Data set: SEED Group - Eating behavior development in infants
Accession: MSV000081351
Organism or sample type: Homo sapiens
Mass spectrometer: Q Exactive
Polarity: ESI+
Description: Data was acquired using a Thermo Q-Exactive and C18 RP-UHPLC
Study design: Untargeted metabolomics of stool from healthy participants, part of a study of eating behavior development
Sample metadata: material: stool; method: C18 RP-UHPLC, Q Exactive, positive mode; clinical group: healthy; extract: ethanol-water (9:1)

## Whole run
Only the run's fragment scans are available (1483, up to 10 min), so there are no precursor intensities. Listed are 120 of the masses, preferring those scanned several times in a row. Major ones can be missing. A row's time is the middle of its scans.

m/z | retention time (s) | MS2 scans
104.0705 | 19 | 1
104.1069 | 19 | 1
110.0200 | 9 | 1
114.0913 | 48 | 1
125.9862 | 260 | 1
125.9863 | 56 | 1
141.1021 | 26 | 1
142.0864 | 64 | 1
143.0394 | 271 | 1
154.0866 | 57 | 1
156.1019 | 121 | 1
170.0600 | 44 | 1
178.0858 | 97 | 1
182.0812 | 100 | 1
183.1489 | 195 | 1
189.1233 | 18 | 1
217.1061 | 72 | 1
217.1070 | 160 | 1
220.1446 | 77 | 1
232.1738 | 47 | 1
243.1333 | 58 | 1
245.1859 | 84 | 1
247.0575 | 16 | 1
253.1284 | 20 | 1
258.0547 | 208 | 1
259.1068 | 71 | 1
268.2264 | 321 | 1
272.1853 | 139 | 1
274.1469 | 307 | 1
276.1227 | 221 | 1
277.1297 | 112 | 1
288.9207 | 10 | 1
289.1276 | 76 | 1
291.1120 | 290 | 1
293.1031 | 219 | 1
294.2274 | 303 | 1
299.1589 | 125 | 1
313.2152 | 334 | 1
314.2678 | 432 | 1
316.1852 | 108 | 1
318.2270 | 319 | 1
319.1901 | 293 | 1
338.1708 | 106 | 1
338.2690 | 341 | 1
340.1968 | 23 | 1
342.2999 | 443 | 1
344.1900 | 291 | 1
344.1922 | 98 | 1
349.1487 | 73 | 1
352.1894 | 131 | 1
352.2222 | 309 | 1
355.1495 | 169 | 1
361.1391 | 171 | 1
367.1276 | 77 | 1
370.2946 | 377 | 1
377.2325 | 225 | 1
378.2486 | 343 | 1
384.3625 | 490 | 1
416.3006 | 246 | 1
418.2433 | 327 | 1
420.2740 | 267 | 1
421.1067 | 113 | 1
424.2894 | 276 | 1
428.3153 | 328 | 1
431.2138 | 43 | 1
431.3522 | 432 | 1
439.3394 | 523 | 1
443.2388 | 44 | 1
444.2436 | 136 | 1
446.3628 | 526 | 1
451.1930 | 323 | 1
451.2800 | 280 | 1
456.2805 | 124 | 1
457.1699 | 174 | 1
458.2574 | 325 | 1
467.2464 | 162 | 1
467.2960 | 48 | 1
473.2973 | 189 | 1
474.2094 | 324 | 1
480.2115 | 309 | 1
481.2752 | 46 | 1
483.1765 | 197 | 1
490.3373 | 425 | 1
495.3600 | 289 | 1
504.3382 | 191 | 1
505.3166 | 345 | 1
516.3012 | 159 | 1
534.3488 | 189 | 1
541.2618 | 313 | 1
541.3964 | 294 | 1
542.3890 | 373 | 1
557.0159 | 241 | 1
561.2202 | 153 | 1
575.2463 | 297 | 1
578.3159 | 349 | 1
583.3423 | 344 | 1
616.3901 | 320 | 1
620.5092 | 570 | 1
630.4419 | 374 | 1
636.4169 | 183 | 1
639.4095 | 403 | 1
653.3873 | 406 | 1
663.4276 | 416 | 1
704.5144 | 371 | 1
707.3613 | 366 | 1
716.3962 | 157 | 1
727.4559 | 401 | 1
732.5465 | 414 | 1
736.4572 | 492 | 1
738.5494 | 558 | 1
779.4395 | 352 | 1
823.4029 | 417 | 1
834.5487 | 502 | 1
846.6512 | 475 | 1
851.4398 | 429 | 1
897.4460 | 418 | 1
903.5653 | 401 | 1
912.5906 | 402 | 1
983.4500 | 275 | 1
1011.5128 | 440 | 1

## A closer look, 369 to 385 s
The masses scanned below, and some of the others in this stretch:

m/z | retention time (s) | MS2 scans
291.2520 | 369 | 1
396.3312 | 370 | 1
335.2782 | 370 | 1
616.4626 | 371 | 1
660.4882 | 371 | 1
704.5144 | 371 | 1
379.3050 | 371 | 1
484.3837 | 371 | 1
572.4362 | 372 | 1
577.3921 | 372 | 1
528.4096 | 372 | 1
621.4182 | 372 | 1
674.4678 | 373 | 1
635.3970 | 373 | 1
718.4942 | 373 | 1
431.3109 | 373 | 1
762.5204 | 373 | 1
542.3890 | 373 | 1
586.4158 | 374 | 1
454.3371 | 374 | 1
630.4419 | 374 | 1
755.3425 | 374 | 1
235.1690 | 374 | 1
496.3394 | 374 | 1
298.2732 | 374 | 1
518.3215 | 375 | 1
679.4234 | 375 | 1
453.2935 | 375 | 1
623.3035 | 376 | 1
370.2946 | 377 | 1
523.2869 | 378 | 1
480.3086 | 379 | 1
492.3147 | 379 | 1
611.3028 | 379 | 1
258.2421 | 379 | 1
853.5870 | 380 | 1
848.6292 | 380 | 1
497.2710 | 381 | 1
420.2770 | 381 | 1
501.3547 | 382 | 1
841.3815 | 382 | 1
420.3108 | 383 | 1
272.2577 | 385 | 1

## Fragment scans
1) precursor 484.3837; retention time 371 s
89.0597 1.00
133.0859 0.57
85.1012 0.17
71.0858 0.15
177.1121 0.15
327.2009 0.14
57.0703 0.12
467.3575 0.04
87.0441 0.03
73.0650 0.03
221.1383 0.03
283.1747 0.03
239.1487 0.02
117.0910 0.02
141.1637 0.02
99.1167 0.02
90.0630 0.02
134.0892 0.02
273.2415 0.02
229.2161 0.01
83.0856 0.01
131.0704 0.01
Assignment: Tentatively CCCCCCCCCCOCCOCCOCCOCCOCCOCCOCCO or a related isomer (C24H50O8, [M+NH4]+). Confidence 0.68. Likely class: Organooxygen compounds.
Peak formulas, by exact mass: 57.0703: C4H9+; 71.0858: C5H11+; 85.1012: C6H13+; 89.0597: C4H9O2+; 177.1121: C8H17O4+; 327.2009: C14H31O8+; 467.3575: C24H51O8+ loss of NH3

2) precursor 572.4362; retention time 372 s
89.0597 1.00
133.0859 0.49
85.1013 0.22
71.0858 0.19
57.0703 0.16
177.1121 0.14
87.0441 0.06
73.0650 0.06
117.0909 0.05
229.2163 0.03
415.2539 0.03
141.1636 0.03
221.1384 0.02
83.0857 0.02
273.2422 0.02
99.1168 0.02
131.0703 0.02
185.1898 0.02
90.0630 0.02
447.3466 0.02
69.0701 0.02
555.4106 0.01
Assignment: Tentatively CCCCCCCCCCOCCOCCOCCOCCOCCOCCOCCOCCOCCO or a related isomer (C28H58O10, [M+NH4]+). Confidence 0.54. Likely class: Organooxygen compounds.
Peak formulas, by exact mass: 57.0703: C4H9+; 71.0858: C5H11+; 73.0650: C4H9O+; 85.1013: C6H13+; 87.0441: C4H7O2+; 89.0597: C4H9O2+; 117.0909: C6H13O2+; 177.1121: C8H17O4+

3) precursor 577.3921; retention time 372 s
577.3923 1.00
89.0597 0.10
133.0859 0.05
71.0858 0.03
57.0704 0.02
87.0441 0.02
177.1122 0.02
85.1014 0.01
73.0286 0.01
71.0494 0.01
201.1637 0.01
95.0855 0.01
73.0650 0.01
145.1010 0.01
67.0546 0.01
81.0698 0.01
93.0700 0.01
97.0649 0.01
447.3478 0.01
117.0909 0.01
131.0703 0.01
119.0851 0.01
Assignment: Comes out with scan 2, and the two masses fit one molecule, C28H58O10, as [M+NH4]+ there and [M+Na]+ here. The ion is then C28H58NaO10+.
Peak formulas, by exact mass: 57.0704: C4H9+; 67.0546: C5H7+; 71.0494: C4H7O+; 71.0858: C5H11+; 73.0286: C3H5O2+; 73.0650: C4H9O+; 81.0698: C6H9+; 85.1014: C6H13+; 87.0441: C4H7O2+; 89.0597: C4H9O2+; 93.0700: C7H9+; 95.0855: C7H11+; 97.0649: C6H9O+; 117.0909: C6H13O2+; 119.0851: C9H11+; 131.0703: C6H11O3+; 145.1010: C11H13+; 177.1122: C8H17O4+; 201.1637: C15H21+; 577.3923: C28H58NaO10+ precursor

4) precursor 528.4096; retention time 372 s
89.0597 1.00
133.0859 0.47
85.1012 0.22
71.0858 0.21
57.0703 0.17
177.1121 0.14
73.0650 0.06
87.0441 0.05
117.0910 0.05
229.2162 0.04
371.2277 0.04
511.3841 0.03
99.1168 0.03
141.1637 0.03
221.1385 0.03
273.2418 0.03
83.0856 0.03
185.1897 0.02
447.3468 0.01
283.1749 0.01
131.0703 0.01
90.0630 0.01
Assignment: Likely CCCCCCCCCCOCCOCCOCCOCCOCCOCCOCCOCCO or a close isomer (C26H54O9, [M+NH4]+). Confidence 0.71. Likely class: Organooxygen compounds.
Peak formulas, by exact mass: 57.0703: C4H9+; 71.0858: C5H11+; 73.0650: C4H9O+; 85.1012: C6H13+; 87.0441: C4H7O2+; 89.0597: C4H9O2+; 117.0910: C6H13O2+; 177.1121: C8H17O4+; 229.2162: C14H29O2+

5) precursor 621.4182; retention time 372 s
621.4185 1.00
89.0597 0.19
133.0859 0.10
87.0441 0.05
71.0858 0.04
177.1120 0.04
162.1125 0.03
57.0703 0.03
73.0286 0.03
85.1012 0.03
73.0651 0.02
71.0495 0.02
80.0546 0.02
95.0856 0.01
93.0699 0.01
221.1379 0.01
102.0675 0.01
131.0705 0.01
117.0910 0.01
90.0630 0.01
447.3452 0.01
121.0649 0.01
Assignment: Tentatively CCCCCCCCCCOCCOCCOCCOCCOCCOCCOCCOCCOCCOCCO or a related isomer (C30H62O11, [M+Na]+). Confidence 0.56.
Peak formulas, by exact mass: 57.0703: C4H9+; 71.0495: C4H7O+; 71.0858: C5H11+; 73.0286: C3H5O2+; 73.0651: C4H9O+; 85.1012: C6H13+; 87.0441: C4H7O2+; 89.0597: C4H9O2+; 93.0699: C7H9+; 95.0856: C7H11+; 117.0910: C6H13O2+; 121.0649: C8H9O+; 131.0705: C6H11O3+; 177.1120: C8H17O4+; 221.1379: C10H21O5+; 447.3452: C28H47O4+; 621.4185: C30H62NaO11+ precursor

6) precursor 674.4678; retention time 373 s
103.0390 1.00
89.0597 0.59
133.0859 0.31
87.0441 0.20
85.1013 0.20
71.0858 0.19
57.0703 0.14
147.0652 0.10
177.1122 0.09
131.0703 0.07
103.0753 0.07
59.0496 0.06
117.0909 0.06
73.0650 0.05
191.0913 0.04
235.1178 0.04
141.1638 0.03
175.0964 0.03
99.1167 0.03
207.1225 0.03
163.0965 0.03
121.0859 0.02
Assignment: Tentatively CCCCCCCCCCOCCOCCOCCOCCOCCOCCOCCOCCOCCOCCOCC(=O)O or a related isomer (C32H64O13, [M+NH4]+). Confidence 0.65.
Peak formulas, by exact mass: 57.0703: C4H9+; 59.0496: C3H7O+; 71.0858: C5H11+; 73.0650: C4H9O+; 85.1013: C6H13+; 87.0441: C4H7O2+; 89.0597: C4H9O2+; 103.0390: C4H7O3+; 103.0753: C5H11O2+; 117.0909: C6H13O2+; 131.0703: C6H11O3+; 147.0652: C6H11O4+; 177.1122: C8H17O4+

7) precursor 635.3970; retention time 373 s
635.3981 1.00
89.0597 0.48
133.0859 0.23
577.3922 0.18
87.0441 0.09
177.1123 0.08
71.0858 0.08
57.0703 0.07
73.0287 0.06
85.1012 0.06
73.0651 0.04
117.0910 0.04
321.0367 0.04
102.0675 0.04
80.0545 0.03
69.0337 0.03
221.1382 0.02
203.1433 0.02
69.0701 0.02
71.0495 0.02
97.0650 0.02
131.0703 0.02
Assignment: Tentatively CCCCCCCCCCOCCOCCOCCOCCOCCOCCOCCOCCOCCOCC(=O)O or a related isomer (C30H60O12, [M+Na]+). Confidence 0.64. Likely class: Carboxylic acids and derivatives. Another ion of the same compound would help confirm this.
Peak formulas, by exact mass: 57.0703: C4H9+; 69.0337: C4H5O+; 69.0701: C5H9+; 71.0495: C4H7O+; 71.0858: C5H11+; 73.0287: C3H5O2+; 73.0651: C4H9O+; 85.1012: C6H13+; 87.0441: C4H7O2+; 89.0597: C4H9O2+; 97.0650: C6H9O+; 117.0910: C6H13O2+; 131.0703: C6H11O3+; 177.1123: C8H17O4+; 203.1433: C14H19O+; 221.1382: C10H21O5+; 635.3981: C30H60NaO12+ precursor

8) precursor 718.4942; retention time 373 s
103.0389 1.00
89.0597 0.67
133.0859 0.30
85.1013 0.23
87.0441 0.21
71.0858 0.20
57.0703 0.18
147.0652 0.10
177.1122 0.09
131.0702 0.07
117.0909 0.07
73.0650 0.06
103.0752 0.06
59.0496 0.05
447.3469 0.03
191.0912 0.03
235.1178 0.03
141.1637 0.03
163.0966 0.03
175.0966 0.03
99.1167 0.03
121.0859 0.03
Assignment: Likely CCCCCCCCCCOCCOCCOCCOCCOCCOCCOCCOCCOCCOCCOCCOCC(=O)O or a close isomer (C34H68O14, [M+NH4]+). Confidence 0.71. Likely class: Carboxylic acids and derivatives.
Peak formulas, by exact mass: 57.0703: C4H9+; 59.0496: C3H7O+; 71.0858: C5H11+; 73.0650: C4H9O+; 85.1013: C6H13+; 87.0441: C4H7O2+; 89.0597: C4H9O2+; 103.0389: C4H7O3+; 103.0752: C5H11O2+; 117.0909: C6H13O2+; 131.0702: C6H11O3+; 147.0652: C6H11O4+; 177.1122: C8H17O4+

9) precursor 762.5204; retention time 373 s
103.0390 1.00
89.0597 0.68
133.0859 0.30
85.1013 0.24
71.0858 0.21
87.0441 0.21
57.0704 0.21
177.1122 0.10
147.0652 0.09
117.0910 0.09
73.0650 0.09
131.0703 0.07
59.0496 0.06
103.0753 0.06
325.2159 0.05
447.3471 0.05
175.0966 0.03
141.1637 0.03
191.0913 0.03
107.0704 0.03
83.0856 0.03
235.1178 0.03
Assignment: Tentatively CCCCCCCCCCOCCOCCOCCOCCOCCOCCOCCOCCOCCOCCOCCOCCOCC(=O)O or a related isomer (C36H72O15, [M+NH4]+). Confidence 0.63. Likely class: Carboxylic acids and derivatives.
Peak formulas, by exact mass: 57.0704: C4H9+; 59.0496: C3H7O+; 71.0858: C5H11+; 73.0650: C4H9O+; 85.1013: C6H13+; 87.0441: C4H7O2+; 89.0597: C4H9O2+; 103.0390: C4H7O3+; 103.0753: C5H11O2+; 117.0910: C6H13O2+; 131.0703: C6H11O3+; 147.0652: C6H11O4+; 177.1122: C8H17O4+; 325.2159: C22H29O2+

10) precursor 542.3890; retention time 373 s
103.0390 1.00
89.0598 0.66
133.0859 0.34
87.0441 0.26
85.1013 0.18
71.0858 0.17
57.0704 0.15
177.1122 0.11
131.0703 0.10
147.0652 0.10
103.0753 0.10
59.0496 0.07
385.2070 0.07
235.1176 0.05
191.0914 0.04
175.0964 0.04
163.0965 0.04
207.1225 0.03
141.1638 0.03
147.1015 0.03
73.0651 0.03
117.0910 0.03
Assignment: Likely CCCCCCCCCCOCCOCCOCCOCCOCCOCCOCCOCC(=O)O or a close isomer (C26H52O10, [M+NH4]+). Confidence 0.75. Likely class: Carboxylic acids and derivatives.
Peak formulas, by exact mass: 57.0704: C4H9+; 59.0496: C3H7O+; 71.0858: C5H11+; 85.1013: C6H13+; 87.0441: C4H7O2+; 89.0598: C4H9O2+; 103.0390: C4H7O3+; 103.0753: C5H11O2+; 131.0703: C6H11O3+; 147.0652: C6H11O4+; 175.0964: C8H15O4+; 177.1122: C8H17O4+; 191.0914: C8H15O5+; 235.1176: C10H19O6+; 385.2070: C16H33O10+

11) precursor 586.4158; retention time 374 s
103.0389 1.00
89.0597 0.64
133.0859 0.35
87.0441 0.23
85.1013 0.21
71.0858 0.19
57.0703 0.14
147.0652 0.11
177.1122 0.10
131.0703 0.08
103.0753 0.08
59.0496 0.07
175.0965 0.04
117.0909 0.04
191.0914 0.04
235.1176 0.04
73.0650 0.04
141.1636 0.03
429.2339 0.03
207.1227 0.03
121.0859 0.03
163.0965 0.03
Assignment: Tentatively CCCCCCCCCCOCCOCCOCCOCCOCCOCCOCCOCCOCC(=O)O or a related isomer (C28H56O11, [M+NH4]+). Confidence 0.70. Likely class: Carboxylic acids and derivatives.
Peak formulas, by exact mass: 57.0703: C4H9+; 59.0496: C3H7O+; 71.0858: C5H11+; 85.1013: C6H13+; 87.0441: C4H7O2+; 89.0597: C4H9O2+; 103.0389: C4H7O3+; 103.0753: C5H11O2+; 117.0909: C6H13O2+; 131.0703: C6H11O3+; 147.0652: C6H11O4+; 175.0965: C8H15O4+; 177.1122: C8H17O4+

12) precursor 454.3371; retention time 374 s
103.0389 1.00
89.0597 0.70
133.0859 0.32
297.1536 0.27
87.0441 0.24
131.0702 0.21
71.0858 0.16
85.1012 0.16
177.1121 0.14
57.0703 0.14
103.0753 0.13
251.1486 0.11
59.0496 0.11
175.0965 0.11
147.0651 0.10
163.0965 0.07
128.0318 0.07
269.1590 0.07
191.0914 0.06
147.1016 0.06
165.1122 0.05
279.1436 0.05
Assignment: C22H48NO8+; most likely C22H44O8 as [M+NH4]+. No structure assigned. Confidence 0.98.
Peak formulas, by exact mass: 57.0703: C4H9+; 59.0496: C3H7O+; 71.0858: C5H11+; 85.1012: C6H13+; 87.0441: C4H7O2+; 89.0597: C4H9O2+; 103.0389: C4H7O3+; 103.0753: C5H11O2+; 131.0702: C6H11O3+; 147.0651: C6H11O4+; 147.1016: C7H15O3+; 163.0965: C7H15O4+; 165.1122: C7H17O4+; 175.0965: C8H15O4+; 177.1121: C8H17O4+; 191.0914: C8H15O5+; 251.1486: C11H23O6+; 269.1590: C11H25O7+; 297.1536: C12H25O8+
Structure candidates for C22H44O8 [M+NH4]+, most likely first: CCCCCCCCCCOCCOCCOCCOCCOCCOCC(=O)O 0.10; CCCCCCCCCCOC(=O)COCCOCCOCCOCCOCCO (in silico) 0.03; something else 0.87

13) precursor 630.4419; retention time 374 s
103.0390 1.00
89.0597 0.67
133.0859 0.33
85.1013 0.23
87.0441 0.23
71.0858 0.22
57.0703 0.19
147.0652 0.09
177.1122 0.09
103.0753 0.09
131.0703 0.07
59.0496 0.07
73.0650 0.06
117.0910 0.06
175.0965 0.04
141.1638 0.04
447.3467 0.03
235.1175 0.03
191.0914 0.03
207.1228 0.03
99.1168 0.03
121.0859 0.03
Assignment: Appears at about the same time as scan 7, and the two masses fit one molecule, C30H60O12, as [M+Na]+ there and [M+NH4]+ here. Tentatively CCCCCCCCCCOCCOCCOCCOCCOCCOCCOCCOCCOCCOCC(=O)O or a related isomer (C30H60O12, [M+NH4]+). Confidence 0.70. Likely class: Carboxylic acids and derivatives.
Peak formulas, by exact mass: 57.0703: C4H9+; 59.0496: C3H7O+; 71.0858: C5H11+; 73.0650: C4H9O+; 85.1013: C6H13+; 87.0441: C4H7O2+; 89.0597: C4H9O2+; 103.0390: C4H7O3+; 103.0753: C5H11O2+; 117.0910: C6H13O2+; 131.0703: C6H11O3+; 147.0652: C6H11O4+; 177.1122: C8H17O4+

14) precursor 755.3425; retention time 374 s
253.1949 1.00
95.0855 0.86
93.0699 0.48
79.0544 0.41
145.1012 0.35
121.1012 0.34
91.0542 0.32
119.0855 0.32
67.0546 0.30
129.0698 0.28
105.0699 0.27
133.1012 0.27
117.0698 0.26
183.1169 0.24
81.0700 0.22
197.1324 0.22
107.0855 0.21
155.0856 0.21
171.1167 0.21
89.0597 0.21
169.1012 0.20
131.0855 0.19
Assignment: Small ions: 171.1167 C13H15+, 169.1012 C13H13+, 155.0856 C12H11+, 145.1012 C11H13+, 131.0855 C10H11+, 129.0698 C10H9+, 121.1012 C9H13+, 119.0855 C9H11+, 117.0698 C9H9+, 107.0855 C8H11+, 105.0699 C8H9+, 95.0855 C7H11+, 93.0699 C7H9+, 91.0542 C7H7+, 89.0597 C4H9O2+, 81.0700 C6H9+, 79.0544 C6H7+, 67.0546 C5H7+. Ranked ion formulas (unconfirmed): C44H51O11+, score 0.47. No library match.

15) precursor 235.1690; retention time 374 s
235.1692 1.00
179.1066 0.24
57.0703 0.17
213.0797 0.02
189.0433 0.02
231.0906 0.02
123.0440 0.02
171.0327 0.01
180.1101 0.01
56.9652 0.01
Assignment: Likely 3,5-Ditert-butyl-4-hydroxybenzaldehyde, CC(C)(C)c1cc(C=O)cc(C(C)(C)C)c1O (C15H22O2, [M+H]+). Confidence 0.88.
Peak formulas, by exact mass: 57.0703: C4H9+ from *C(C)(C)C; 123.0440: C7H7O2+; 179.1066: C11H15O2+ from *c1cc(C=O)cc(C(C)(C)C)c1O; 235.1692: C15H23O2+ precursor
Structure candidates for C15H22O2 [M+H]+, most likely first: 3,5-Ditert-butyl-4-hydroxybenzaldehyde, CC(C)(C)c1cc(C=O)cc(C(C)(C)C)c1O 0.88; 3,5-Di-tert-butylsalicylaldehyde, CC(C)(C)c1cc(C=O)c(O)c(C(C)(C)C)c1 0.06; something else 0.06

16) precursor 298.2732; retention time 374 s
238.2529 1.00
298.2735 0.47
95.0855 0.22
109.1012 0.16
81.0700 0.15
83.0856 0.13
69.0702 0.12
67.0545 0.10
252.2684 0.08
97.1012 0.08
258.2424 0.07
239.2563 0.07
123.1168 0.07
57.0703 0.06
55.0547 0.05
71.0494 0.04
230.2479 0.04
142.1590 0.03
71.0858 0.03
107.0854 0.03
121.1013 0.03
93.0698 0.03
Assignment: C18H36NO2+; most likely C18H35NO2 as [M+H]+. No structure assigned. Confidence 0.84.
Peak formulas, by exact mass: 55.0547: C4H7+; 57.0703: C4H9+; 67.0545: C5H7+; 69.0702: C5H9+; 81.0700: C6H9+; 83.0856: C6H11+; 95.0855: C7H11+; 97.1012: C7H13+; 109.1012: C8H13+; 123.1168: C9H15+; 238.2529: C16H32N+ loss of C2H4O2; 252.2684: C17H34N+ loss of CH2O2; 258.2424: C15H32NO2+ loss of C3H4; 298.2735: C18H36NO2+ precursor
Structure candidates for C18H35NO2 [M+H]+, most likely first: 3-aminooctadec-13-enoic acid, CCCCC=CCCCCCCCCCC(N)CC(=O)O 0.12; CCCCCCCCCCC=CCC(OC(C)=O)C(C)N (in silico) 0.04; something else 0.84

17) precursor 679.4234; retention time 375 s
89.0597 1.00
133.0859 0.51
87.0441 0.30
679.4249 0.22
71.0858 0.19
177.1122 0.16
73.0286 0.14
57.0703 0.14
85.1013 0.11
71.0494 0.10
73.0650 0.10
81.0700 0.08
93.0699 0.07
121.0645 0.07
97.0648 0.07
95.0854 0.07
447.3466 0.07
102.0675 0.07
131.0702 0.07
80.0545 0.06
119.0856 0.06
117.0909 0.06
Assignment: Elutes with scan 6, and together they fit one molecule, C32H64O13, as [M+NH4]+ there and [M+Na]+ here. Tentatively CCCCCCCCCCOCCOCCOCCOCCOCCOCCOCCOCCOCCOCCOCC(=O)O or a related isomer (C32H64O13, [M+Na]+). Another ion of the same compound would help confirm this. Confidence 0.57.
Peak formulas, by exact mass: 57.0703: C4H9+; 71.0494: C4H7O+; 71.0858: C5H11+; 73.0286: C3H5O2+; 73.0650: C4H9O+; 81.0700: C6H9+; 85.1013: C6H13+; 87.0441: C4H7O2+; 89.0597: C4H9O2+; 93.0699: C7H9+; 95.0854: C7H11+; 97.0648: C6H9O+; 117.0909: C6H13O2+; 119.0856: C9H11+; 121.0645: C8H9O+; 131.0702: C6H11O3+; 177.1122: C8H17O4+; 679.4249: C32H64NaO13+ precursor

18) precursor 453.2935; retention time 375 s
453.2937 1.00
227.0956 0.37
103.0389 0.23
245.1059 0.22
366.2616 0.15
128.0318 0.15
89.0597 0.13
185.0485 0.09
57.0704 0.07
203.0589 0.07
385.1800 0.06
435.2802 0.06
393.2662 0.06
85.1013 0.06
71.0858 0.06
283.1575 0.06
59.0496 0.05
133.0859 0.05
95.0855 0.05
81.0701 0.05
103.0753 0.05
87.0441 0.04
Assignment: C22H42N2NaO6+; most likely C22H42N2O6 as [M+Na]+. No structure assigned. Confidence 0.90. Likely class: Carboxylic acids and derivatives. This scan alone may not settle the call.
Peak formulas, by exact mass: 57.0704: C4H9+; 59.0496: C3H7O+; 71.0858: C5H11+; 81.0701: C6H9+; 85.1013: C6H13+; 87.0441: C4H7O2+; 95.0855: C7H11+; 103.0389: C4H7O3+; 103.0753: C5H11O2+; 128.0318: C3H7NNaO3+; 366.2616: C19H37NNaO4+ loss of C3H5NO2; 453.2937: C22H42N2NaO6+ precursor

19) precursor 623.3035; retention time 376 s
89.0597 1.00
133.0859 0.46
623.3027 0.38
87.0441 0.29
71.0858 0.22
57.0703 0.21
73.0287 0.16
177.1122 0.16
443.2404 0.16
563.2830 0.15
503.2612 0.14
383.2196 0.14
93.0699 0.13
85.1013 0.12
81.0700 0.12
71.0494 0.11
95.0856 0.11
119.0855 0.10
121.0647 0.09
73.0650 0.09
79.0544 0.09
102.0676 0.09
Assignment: Precursor loses C2H4O2 to 563.2830, C6H12O6 to 443.2404. Small ions: 119.0855 C9H11+, 95.0856 C7H11+, 93.0699 C7H9+, 89.0597 C4H9O2+, 87.0441 C4H7O2+, 85.1013 C6H13+, 81.0700 C6H9+, 79.0544 C6H7+, 73.0650 C4H9O+, 73.0287 C3H5O2+, 71.0858 C5H11+, 71.0494 C4H7O+, 57.0703 C4H9+. Ranked ion formulas (unconfirmed): C30H48NaO12+, score 0.21. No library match.

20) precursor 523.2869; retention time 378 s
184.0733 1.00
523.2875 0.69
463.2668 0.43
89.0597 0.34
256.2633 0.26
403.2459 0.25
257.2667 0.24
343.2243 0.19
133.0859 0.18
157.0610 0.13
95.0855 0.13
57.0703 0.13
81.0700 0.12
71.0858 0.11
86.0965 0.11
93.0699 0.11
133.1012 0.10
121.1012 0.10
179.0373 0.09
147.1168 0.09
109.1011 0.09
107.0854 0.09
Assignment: Precursor loses C2H4O2 to 463.2668, C6H12O6 to 343.2243. Small ions: 157.0610 C6H9N2O3+, 147.1168 C11H15+, 121.1012 C9H13+, 109.1011 C8H13+, 107.0854 C8H11+, 95.0855 C7H11+, 93.0699 C7H9+, 89.0597 C4H9O2+, 86.0965 C5H12N+, 81.0700 C6H9+, 71.0858 C5H11+, 57.0703 C4H9+. No formula scored well. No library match.

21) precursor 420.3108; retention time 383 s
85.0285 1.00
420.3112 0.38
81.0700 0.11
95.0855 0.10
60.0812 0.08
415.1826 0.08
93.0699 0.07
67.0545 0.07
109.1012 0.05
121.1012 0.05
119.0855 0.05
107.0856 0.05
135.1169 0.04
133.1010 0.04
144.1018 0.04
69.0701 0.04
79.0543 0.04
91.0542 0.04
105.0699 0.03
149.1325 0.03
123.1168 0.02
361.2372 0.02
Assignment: [M+H]+ of CAR 18:4, C25H41NO4 (rule-based lipid annotation). The chain is known only by its carbons and double bonds.
Peak formulas, by exact mass: 60.0812: C3H10N+; 67.0545: C5H7+; 81.0700: C6H9+; 85.0285: C4H5O2+; 93.0699: C7H9+; 95.0855: C7H11+; 107.0856: C8H11+; 109.1012: C8H13+; 119.0855: C9H11+; 121.1012: C9H13+; 135.1169: C10H15+; 144.1018: C7H14NO2+; 420.3112: C25H42NO4+ precursor

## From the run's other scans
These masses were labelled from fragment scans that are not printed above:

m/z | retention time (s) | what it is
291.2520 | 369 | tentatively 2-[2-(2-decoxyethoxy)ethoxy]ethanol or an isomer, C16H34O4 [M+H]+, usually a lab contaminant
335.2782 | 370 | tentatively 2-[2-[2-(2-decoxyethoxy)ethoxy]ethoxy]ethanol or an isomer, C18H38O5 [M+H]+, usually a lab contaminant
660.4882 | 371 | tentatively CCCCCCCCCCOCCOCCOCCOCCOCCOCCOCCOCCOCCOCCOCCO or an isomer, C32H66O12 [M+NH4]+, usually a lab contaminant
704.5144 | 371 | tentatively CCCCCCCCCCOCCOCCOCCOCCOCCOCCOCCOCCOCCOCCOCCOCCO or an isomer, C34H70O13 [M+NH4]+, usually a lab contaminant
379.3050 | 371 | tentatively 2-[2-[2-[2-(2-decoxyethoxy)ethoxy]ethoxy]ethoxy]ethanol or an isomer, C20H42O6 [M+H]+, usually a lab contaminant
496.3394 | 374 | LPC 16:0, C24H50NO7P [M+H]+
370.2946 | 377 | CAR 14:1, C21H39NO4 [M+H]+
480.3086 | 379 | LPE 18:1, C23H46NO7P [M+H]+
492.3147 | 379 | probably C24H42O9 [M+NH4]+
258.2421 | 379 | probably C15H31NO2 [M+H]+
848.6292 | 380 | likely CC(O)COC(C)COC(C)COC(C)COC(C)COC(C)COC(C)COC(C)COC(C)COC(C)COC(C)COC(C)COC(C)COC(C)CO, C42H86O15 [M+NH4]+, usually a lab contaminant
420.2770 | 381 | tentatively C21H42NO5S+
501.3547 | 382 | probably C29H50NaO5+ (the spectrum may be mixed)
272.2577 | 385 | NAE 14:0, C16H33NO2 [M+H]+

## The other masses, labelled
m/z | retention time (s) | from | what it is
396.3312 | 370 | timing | probably [M+NH4]+ of the molecule that gives 379.3050 (C20H42O6), usually a lab contaminant
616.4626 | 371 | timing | probably [M+NH4]+ of the molecule that gives 621.4182 (tentatively CCCCCCCCCCOCCOCCOCCOCCOCCOCCOCCOCCOCCOCCO or an isomer), usually a lab contaminant
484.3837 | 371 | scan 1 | tentatively CCCCCCCCCCOCCOCCOCCOCCOCCOCCOCCO or an isomer, C24H50O8 [M+NH4]+, usually a lab contaminant
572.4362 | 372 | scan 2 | tentatively CCCCCCCCCCOCCOCCOCCOCCOCCOCCOCCOCCOCCO or an isomer, C28H58O10 [M+NH4]+, usually a lab contaminant
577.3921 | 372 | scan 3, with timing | probably [M+Na]+ of the molecule that gives 572.4362 (tentatively CCCCCCCCCCOCCOCCOCCOCCOCCOCCOCCOCCOCCO or an isomer), usually a lab contaminant
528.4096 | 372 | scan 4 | likely CCCCCCCCCCOCCOCCOCCOCCOCCOCCOCCOCCO or an isomer, C26H54O9 [M+NH4]+, usually a lab contaminant
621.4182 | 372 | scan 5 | tentatively CCCCCCCCCCOCCOCCOCCOCCOCCOCCOCCOCCOCCOCCO or an isomer, C30H62O11 [M+Na]+, usually a lab contaminant
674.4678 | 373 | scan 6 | tentatively CCCCCCCCCCOCCOCCOCCOCCOCCOCCOCCOCCOCCOCCOCC(=O)O or an isomer, C32H64O13 [M+NH4]+, usually a lab contaminant
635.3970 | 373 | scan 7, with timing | probably [M+Na]+ of the molecule that gives 630.4419 (C30H60O12), usually a lab contaminant
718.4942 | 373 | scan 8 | likely CCCCCCCCCCOCCOCCOCCOCCOCCOCCOCCOCCOCCOCCOCCOCC(=O)O or an isomer, C34H68O14 [M+NH4]+, usually a lab contaminant
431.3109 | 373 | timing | probably [M+H]+ of the molecule that gives 453.2935 (C22H42N2O6)
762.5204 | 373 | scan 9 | tentatively CCCCCCCCCCOCCOCCOCCOCCOCCOCCOCCOCCOCCOCCOCCOCCOCC(=O)O or an isomer, C36H72O15 [M+NH4]+, usually a lab contaminant
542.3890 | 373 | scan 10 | likely CCCCCCCCCCOCCOCCOCCOCCOCCOCCOCCOCC(=O)O or an isomer, C26H52O10 [M+NH4]+, usually a lab contaminant
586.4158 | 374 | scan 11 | tentatively CCCCCCCCCCOCCOCCOCCOCCOCCOCCOCCOCCOCC(=O)O or an isomer, C28H56O11 [M+NH4]+, usually a lab contaminant
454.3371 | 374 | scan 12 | probably C22H44O8 [M+NH4]+
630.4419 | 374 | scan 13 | tentatively CCCCCCCCCCOCCOCCOCCOCCOCCOCCOCCOCCOCCOCC(=O)O or an isomer, C30H60O12 [M+NH4]+, usually a lab contaminant
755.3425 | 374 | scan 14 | no label
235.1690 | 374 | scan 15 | likely 3,5-Ditert-butyl-4-hydroxybenzaldehyde, C15H22O2 [M+H]+, usually a lab contaminant
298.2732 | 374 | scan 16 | probably C18H35NO2 [M+H]+
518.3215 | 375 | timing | probably [M+Na]+ of the molecule that gives 496.3394 (LPC 16:0)
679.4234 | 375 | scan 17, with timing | probably [M+Na]+ of the molecule that gives 674.4678 (C32H64O13), usually a lab contaminant
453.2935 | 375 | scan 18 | probably C22H42N2O6 [M+Na]+
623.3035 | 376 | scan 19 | no label
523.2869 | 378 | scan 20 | no label
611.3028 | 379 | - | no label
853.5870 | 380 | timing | probably [M+Na]+ of the molecule that gives 848.6292 (C42H86O15), usually a lab contaminant
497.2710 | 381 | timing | probably [M+Na]+ of the molecule that gives 492.3147 (C24H42O9)
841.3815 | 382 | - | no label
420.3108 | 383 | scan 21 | CAR 18:4, C25H41NO4 [M+H]+

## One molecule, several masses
- At 371 s, 2 masses probably come from one molecule, tentatively 2-[2-[2-[2-(2-decoxyethoxy)ethoxy]ethoxy]ethoxy]ethanol or an isomer (C20H42O6), usually a lab contaminant: 379.3050 [M+H]+ and 396.3312 [M+NH4]+.
- At 372 s, 2 masses probably come from one molecule, tentatively CCCCCCCCCCOCCOCCOCCOCCOCCOCCOCCOCCOCCO or an isomer (C28H58O10), usually a lab contaminant: 572.4362 [M+NH4]+ and 577.3921 [M+Na]+.
- At 372 s, 2 masses probably come from one molecule, tentatively CCCCCCCCCCOCCOCCOCCOCCOCCOCCOCCOCCOCCOCCO or an isomer (C30H62O11), usually a lab contaminant: 621.4182 [M+Na]+ and 616.4626 [M+NH4]+.
- At 373 s, 2 masses probably come from one molecule, tentatively CCCCCCCCCCOCCOCCOCCOCCOCCOCCOCCOCCOCCOCCOCC(=O)O or an isomer (C32H64O13), usually a lab contaminant: 674.4678 [M+NH4]+ and 679.4234 [M+Na]+.
- At 374 s, 2 masses probably come from one molecule, tentatively CCCCCCCCCCOCCOCCOCCOCCOCCOCCOCCOCCOCCOCC(=O)O or an isomer (C30H60O12), usually a lab contaminant: 630.4419 [M+NH4]+ and 635.3970 [M+Na]+.
- At 374 s, 2 masses probably come from one molecule, LPC 16:0 (C24H50NO7P): 496.3394 [M+H]+ and 518.3215 [M+Na]+.
- At 375 s, 2 masses probably come from one molecule, C22H42N2O6: 453.2935 [M+Na]+ and 431.3109 [M+H]+.
- At 379 s, 2 masses probably come from one molecule, C24H42O9: 492.3147 [M+NH4]+ and 497.2710 [M+Na]+.
- At 380 s, 2 masses probably come from one molecule, likely CC(O)COC(C)COC(C)COC(C)COC(C)COC(C)COC(C)COC(C)COC(C)COC(C)COC(C)COC(C)COC(C)COC(C)CO (C42H86O15), usually a lab contaminant: 848.6292 [M+NH4]+ and 853.5870 [M+Na]+.